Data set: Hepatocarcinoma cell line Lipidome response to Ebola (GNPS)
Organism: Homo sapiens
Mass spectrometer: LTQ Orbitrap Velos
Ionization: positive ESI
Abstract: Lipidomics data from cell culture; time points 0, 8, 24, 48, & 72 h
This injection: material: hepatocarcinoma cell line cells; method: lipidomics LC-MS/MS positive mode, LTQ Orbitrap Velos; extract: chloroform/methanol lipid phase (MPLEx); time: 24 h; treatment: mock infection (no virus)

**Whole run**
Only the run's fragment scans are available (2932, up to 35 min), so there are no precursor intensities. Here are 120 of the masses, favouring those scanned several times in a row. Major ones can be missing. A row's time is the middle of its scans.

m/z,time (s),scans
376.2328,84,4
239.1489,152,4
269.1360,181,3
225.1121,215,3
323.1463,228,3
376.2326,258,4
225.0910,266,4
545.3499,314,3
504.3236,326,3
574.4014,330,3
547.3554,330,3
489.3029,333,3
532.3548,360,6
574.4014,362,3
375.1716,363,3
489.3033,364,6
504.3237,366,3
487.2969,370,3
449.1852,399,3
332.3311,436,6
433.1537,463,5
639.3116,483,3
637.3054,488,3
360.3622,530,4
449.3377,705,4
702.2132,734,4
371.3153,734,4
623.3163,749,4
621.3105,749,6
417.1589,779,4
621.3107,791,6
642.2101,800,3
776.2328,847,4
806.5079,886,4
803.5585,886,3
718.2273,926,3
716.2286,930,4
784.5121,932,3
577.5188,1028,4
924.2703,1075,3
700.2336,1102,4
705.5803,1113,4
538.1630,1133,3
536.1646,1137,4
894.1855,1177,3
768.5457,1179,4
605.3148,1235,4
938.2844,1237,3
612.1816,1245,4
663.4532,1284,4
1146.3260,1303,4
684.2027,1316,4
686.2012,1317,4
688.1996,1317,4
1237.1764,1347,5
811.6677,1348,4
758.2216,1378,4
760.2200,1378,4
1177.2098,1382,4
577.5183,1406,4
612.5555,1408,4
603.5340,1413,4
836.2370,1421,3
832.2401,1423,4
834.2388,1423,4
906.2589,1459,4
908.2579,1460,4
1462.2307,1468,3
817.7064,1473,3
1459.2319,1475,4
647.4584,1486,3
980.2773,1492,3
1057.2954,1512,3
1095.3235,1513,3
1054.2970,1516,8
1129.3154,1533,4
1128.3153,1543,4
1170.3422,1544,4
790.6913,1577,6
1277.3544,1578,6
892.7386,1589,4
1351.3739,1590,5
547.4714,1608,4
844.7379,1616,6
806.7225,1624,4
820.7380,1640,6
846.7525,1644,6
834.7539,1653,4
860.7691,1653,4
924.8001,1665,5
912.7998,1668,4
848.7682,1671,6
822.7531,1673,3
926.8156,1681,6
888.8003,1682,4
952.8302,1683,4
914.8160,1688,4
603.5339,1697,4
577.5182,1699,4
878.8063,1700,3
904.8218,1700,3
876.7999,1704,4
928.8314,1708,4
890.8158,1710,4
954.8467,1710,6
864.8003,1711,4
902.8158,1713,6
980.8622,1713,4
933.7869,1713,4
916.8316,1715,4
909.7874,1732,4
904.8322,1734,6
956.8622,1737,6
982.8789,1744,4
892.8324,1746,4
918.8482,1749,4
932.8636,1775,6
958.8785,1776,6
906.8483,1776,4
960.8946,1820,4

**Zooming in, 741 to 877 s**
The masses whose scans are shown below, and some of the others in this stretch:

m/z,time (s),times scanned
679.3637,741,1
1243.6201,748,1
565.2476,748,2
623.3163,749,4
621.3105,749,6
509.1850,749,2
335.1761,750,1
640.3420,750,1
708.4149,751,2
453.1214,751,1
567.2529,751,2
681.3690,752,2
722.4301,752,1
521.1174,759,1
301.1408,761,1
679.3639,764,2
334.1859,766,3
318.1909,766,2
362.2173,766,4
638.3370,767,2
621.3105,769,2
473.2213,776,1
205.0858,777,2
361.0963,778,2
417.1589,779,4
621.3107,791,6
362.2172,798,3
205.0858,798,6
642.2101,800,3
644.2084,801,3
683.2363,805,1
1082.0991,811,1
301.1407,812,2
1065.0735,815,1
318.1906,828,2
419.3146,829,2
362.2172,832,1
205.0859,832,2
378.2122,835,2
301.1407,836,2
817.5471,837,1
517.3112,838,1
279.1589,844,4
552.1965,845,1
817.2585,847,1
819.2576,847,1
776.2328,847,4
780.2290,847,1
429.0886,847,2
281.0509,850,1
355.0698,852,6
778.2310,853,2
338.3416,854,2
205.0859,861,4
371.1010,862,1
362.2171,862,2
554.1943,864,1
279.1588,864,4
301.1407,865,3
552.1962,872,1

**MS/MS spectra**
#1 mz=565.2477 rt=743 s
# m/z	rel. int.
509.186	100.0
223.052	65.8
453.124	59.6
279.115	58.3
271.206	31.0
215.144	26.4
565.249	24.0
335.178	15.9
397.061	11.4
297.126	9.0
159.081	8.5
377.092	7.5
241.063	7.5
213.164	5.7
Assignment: Ion formula probably C29H43O7P2+.
Assigned peaks: 565.249 precursor; 509.186 C25H35O7P2+; 453.124 C21H27O7P2+; 397.061 C17H19O7P2+; 377.092 C15H23O7P2+; 335.178 C19H28O3P+; 297.126 C15H22O4P+; 279.115 C15H20O3P+; 271.206 C19H27O+; 241.063 C11H14O4P+; 223.052 C11H12O3P+; 215.144 C15H19O+; 213.164 C16H21+; 159.081 C11H11O+

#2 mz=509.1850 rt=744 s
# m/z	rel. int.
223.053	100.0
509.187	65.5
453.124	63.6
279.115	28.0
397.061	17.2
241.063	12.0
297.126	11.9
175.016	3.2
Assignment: Likely metal adduct ion.

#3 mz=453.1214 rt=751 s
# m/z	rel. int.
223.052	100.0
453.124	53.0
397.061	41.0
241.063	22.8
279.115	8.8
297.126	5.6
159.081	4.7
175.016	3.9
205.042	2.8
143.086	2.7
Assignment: Formula candidates: C21H27O7P2+ 0.16.

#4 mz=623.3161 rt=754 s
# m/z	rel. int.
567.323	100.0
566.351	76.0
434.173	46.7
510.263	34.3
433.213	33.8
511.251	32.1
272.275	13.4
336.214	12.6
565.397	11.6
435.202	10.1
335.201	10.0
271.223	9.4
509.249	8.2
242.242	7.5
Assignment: Ion formula probably C33H51O7P2+. What was isolated is the M+2 isotope of that ion.

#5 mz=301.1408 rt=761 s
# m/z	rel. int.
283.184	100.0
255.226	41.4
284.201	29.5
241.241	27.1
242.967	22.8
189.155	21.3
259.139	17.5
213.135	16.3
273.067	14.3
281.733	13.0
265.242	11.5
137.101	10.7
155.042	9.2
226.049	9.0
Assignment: Ion formula probably C16H22NaO4+. Some main peaks are unassigned, so the spectrum may be mixed.

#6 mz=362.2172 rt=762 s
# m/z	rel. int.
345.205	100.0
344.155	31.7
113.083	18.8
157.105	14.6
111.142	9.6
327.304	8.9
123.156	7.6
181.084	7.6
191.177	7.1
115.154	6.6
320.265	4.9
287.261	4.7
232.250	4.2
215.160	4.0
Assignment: Ion formula C17H32NO7+; adduct and structure open. This scan alone may not settle the call. Some main peaks are unassigned, so the spectrum may be mixed.

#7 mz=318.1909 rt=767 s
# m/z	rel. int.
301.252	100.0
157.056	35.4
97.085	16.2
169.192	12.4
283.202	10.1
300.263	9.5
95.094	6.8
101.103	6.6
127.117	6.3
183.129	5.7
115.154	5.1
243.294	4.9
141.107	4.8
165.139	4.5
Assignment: Ion formula C15H28NO6+; adduct and structure open. This scan alone may not settle the call. Some main peaks are unassigned, so the spectrum may be mixed.

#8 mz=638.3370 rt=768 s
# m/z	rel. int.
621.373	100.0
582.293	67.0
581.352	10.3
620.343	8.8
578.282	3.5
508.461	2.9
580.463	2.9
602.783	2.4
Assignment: Ion formula probably C33H54NO7P2+. This ion alone may not settle the call. Some main peaks are unassigned, so the spectrum may be mixed.

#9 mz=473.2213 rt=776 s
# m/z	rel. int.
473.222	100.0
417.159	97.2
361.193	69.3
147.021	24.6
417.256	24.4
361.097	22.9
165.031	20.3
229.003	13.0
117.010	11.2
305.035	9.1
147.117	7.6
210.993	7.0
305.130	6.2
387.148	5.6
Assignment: Losses from the precursor: C4H8 to 417.159. Fragments with one fitting formula: 147.117 C11H15+.

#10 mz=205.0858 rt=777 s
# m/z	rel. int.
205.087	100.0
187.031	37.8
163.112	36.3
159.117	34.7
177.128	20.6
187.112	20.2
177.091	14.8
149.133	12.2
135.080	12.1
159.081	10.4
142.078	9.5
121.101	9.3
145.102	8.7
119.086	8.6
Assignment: Ion formula probably C12H13O3+.

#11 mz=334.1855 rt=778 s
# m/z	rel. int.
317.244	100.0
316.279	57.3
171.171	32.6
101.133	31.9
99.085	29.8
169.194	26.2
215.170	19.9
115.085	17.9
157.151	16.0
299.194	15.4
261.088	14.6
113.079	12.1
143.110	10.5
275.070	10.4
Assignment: Ion formula C15H28NO7+; adduct and structure open. This scan alone may not settle the call. Some main peaks are unassigned, so the spectrum may be mixed.

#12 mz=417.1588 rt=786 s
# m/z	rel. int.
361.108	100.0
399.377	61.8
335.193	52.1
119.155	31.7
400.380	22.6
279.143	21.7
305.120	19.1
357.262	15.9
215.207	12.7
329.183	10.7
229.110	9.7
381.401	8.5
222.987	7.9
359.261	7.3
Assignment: Ion formula probably C19H31O6P2+. This scan alone may not settle the call.

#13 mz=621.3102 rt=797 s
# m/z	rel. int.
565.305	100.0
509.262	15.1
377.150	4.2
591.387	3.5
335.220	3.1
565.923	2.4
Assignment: Ion formula C33H51O7P2+; adduct and structure open. This scan alone may not settle the call. Some main peaks are unassigned, so the spectrum may be mixed.

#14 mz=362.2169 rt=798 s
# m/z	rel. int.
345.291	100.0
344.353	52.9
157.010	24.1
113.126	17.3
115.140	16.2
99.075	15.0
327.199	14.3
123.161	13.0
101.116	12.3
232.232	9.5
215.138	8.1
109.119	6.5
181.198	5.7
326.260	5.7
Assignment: Ion formula C17H32NO7+; adduct and structure open. This scan alone may not settle the call. Some main peaks are unassigned, so the spectrum may be mixed.

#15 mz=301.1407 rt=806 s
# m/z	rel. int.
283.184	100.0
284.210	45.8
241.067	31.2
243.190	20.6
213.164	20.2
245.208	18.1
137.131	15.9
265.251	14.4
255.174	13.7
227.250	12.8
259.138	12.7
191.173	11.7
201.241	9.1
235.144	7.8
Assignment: Ion formula probably C16H22NaO4+. This scan alone may not settle the call. Some main peaks are unassigned, so the spectrum may be mixed.

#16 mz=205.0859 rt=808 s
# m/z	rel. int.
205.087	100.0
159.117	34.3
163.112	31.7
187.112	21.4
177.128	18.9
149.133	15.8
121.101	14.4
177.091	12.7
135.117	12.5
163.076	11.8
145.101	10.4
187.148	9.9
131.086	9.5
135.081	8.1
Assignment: Ion formula probably C12H13O3+. This scan alone may not settle the call.

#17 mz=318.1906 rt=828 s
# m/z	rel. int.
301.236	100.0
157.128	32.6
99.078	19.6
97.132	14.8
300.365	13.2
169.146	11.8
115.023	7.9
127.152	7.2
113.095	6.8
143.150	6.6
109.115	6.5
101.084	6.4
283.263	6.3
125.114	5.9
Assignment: Ion formula C15H28NO6+; adduct and structure open. This scan alone may not settle the call. Some main peaks are unassigned, so the spectrum may be mixed.

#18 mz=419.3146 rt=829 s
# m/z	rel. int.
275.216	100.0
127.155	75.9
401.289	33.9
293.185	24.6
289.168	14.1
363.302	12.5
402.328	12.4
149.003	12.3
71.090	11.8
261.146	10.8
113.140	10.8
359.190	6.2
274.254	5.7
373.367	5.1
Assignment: Ion formula C26H43O4+; adduct and structure open. This scan alone may not settle the call. Some main peaks are unassigned, so the spectrum may be mixed.

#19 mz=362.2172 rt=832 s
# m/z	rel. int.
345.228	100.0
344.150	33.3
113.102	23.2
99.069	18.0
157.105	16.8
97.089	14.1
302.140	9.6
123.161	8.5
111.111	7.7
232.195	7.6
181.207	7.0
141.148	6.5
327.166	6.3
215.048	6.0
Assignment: Ion formula C17H32NO7+; adduct and structure open. This scan alone may not settle the call. Some main peaks are unassigned, so the spectrum may be mixed.

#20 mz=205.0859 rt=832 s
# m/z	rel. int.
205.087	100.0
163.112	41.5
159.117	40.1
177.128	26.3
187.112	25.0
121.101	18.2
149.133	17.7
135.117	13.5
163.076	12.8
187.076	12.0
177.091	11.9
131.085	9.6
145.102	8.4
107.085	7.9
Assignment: Ion formula probably C12H13O3+. This scan alone may not settle the call.

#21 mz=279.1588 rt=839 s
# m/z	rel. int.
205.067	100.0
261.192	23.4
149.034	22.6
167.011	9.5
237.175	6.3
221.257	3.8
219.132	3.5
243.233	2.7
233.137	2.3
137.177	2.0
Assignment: Ion formula probably C16H23O4+. This scan alone may not settle the call. Some main peaks are unassigned, so the spectrum may be mixed.

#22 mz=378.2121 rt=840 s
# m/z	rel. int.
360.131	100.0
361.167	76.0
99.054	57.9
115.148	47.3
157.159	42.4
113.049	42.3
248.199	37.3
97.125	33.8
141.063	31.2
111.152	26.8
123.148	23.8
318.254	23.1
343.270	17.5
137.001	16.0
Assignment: Fragments with one fitting formula: 157.159 C10H21O+, 115.148 C8H19+.

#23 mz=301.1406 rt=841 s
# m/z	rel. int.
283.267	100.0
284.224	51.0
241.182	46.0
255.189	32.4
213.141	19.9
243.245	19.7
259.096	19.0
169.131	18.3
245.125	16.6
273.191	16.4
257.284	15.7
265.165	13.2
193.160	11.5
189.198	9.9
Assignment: Ion formula probably C16H22NaO4+. Some main peaks are unassigned, so the spectrum may be mixed.

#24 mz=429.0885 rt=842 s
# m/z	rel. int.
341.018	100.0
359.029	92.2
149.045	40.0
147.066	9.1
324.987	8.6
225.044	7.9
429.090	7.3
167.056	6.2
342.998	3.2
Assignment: Likely siloxane background ion.

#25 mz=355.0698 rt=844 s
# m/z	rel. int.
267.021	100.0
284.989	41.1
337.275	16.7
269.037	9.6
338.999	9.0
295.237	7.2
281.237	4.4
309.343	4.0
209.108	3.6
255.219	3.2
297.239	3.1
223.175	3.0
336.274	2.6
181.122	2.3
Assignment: Likely siloxane background ion. This scan alone may not settle the call.

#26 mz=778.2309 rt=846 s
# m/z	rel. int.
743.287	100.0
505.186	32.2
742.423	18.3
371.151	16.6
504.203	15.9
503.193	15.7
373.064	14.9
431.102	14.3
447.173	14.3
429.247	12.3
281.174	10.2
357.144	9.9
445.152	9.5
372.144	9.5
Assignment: Likely siloxane background ion. This scan alone may not settle the call.

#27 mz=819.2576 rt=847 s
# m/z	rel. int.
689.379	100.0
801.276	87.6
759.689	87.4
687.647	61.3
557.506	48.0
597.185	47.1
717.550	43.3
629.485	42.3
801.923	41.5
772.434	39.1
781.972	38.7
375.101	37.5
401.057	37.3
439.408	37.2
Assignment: Ion formula probably C44H44NaO14+. This scan alone may not settle the call. Some main peaks are unassigned, so the spectrum may be mixed.

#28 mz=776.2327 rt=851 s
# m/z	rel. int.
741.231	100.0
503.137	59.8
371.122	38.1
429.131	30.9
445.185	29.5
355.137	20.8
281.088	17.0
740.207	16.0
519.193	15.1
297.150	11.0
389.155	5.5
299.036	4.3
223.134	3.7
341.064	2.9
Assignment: Likely siloxane background ion. This scan alone may not settle the call.

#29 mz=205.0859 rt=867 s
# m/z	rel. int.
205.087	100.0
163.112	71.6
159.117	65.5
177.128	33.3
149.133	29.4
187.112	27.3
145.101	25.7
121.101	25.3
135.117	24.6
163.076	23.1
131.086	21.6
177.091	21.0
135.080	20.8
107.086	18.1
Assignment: Ion formula probably C12H13O3+. This scan alone may not settle the call.

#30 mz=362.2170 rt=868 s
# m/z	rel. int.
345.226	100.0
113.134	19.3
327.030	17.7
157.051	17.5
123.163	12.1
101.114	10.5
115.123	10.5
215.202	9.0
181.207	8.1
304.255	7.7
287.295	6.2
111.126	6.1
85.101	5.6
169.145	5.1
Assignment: Ion formula C17H32NO7+; adduct and structure open. This scan alone may not settle the call. Some main peaks are unassigned, so the spectrum may be mixed.

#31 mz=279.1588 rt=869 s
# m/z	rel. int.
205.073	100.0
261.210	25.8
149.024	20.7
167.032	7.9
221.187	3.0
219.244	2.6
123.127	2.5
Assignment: Ion formula C16H23O4+; adduct and structure open. This scan alone may not settle the call. Some main peaks are unassigned, so the spectrum may be mixed.

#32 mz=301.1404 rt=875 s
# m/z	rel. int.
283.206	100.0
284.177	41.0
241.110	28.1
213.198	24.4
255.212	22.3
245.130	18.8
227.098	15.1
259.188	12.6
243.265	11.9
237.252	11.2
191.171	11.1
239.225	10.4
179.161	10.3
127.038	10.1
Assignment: Ion formula C16H22NaO4+; adduct and structure open. This ion alone may not settle the call. Some main peaks are unassigned, so the spectrum may be mixed.

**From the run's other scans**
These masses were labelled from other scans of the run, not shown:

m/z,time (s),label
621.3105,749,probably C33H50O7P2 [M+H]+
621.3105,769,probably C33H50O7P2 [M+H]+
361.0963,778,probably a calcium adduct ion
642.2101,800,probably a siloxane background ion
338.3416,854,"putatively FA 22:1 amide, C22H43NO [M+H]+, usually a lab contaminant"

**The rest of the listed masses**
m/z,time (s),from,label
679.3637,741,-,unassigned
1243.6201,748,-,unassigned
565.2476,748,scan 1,tentatively C29H43O7P2+
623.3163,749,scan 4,perhaps an isotope peak of C33H51O7P2+
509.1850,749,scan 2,probably a metal adduct ion
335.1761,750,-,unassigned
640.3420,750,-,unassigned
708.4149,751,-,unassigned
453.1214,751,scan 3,unassigned
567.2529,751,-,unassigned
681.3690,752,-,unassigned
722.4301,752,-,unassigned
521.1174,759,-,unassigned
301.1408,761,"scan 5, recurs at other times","tentatively C16H22NaO4+ (the spectrum may be mixed) (perhaps background, or a peak's tail)"
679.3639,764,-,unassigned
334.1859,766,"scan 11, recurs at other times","probably C15H28NO7+ (the spectrum may be mixed) (perhaps background, or a peak's tail)"
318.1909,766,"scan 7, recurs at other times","probably C15H28NO6+ (the spectrum may be mixed) (perhaps background, or a peak's tail)"
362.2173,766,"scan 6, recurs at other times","probably C17H32NO7+ (the spectrum may be mixed) (perhaps background, or a peak's tail)"
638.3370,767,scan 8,tentatively C33H54NO7P2+ (the spectrum may be mixed)
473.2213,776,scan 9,unassigned
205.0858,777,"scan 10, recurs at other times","tentatively C12H13O3+ (perhaps background, or a peak's tail)"
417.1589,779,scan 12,tentatively C19H31O6P2+
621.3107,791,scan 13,probably C33H51O7P2+ (the spectrum may be mixed)
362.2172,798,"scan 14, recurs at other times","probably C17H32NO7+ (the spectrum may be mixed) (perhaps background, or a peak's tail)"
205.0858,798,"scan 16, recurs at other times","tentatively C12H13O3+ (perhaps background, or a peak's tail)"
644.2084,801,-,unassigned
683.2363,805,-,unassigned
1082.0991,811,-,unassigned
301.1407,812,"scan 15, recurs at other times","tentatively C16H22NaO4+ (the spectrum may be mixed) (perhaps background, or a peak's tail)"
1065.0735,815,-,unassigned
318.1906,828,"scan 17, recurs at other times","probably C15H28NO6+ (the spectrum may be mixed) (perhaps background, or a peak's tail)"
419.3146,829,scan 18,probably C26H43O4+ (the spectrum may be mixed)
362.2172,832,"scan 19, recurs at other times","probably C17H32NO7+ (the spectrum may be mixed) (perhaps background, or a peak's tail)"
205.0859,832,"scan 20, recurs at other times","tentatively C12H13O3+ (perhaps background, or a peak's tail)"
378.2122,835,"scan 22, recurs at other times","unassigned (perhaps background, or a peak's tail)"
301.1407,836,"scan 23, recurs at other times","tentatively C16H22NaO4+ (the spectrum may be mixed) (perhaps background, or a peak's tail)"
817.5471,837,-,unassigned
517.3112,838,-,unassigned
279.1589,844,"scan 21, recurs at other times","tentatively C16H23O4+ (the spectrum may be mixed) (perhaps background, or a peak's tail)"
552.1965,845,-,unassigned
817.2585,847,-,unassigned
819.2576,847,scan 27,tentatively C44H44NaO14+ (the spectrum may be mixed)
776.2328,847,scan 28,probably a siloxane background ion
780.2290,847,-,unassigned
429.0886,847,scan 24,probably a siloxane background ion
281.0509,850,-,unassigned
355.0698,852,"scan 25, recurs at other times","probably a siloxane background ion (perhaps background, or a peak's tail)"
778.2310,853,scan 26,probably a siloxane background ion
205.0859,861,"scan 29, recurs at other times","tentatively C12H13O3+ (perhaps background, or a peak's tail)"
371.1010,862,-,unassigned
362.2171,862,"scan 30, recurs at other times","probably C17H32NO7+ (the spectrum may be mixed) (perhaps background, or a peak's tail)"
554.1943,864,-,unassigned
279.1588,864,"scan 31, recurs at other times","probably C16H23O4+ (the spectrum may be mixed) (perhaps background, or a peak's tail)"
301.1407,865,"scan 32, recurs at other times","probably C16H22NaO4+ (the spectrum may be mixed) (perhaps background, or a peak's tail)"
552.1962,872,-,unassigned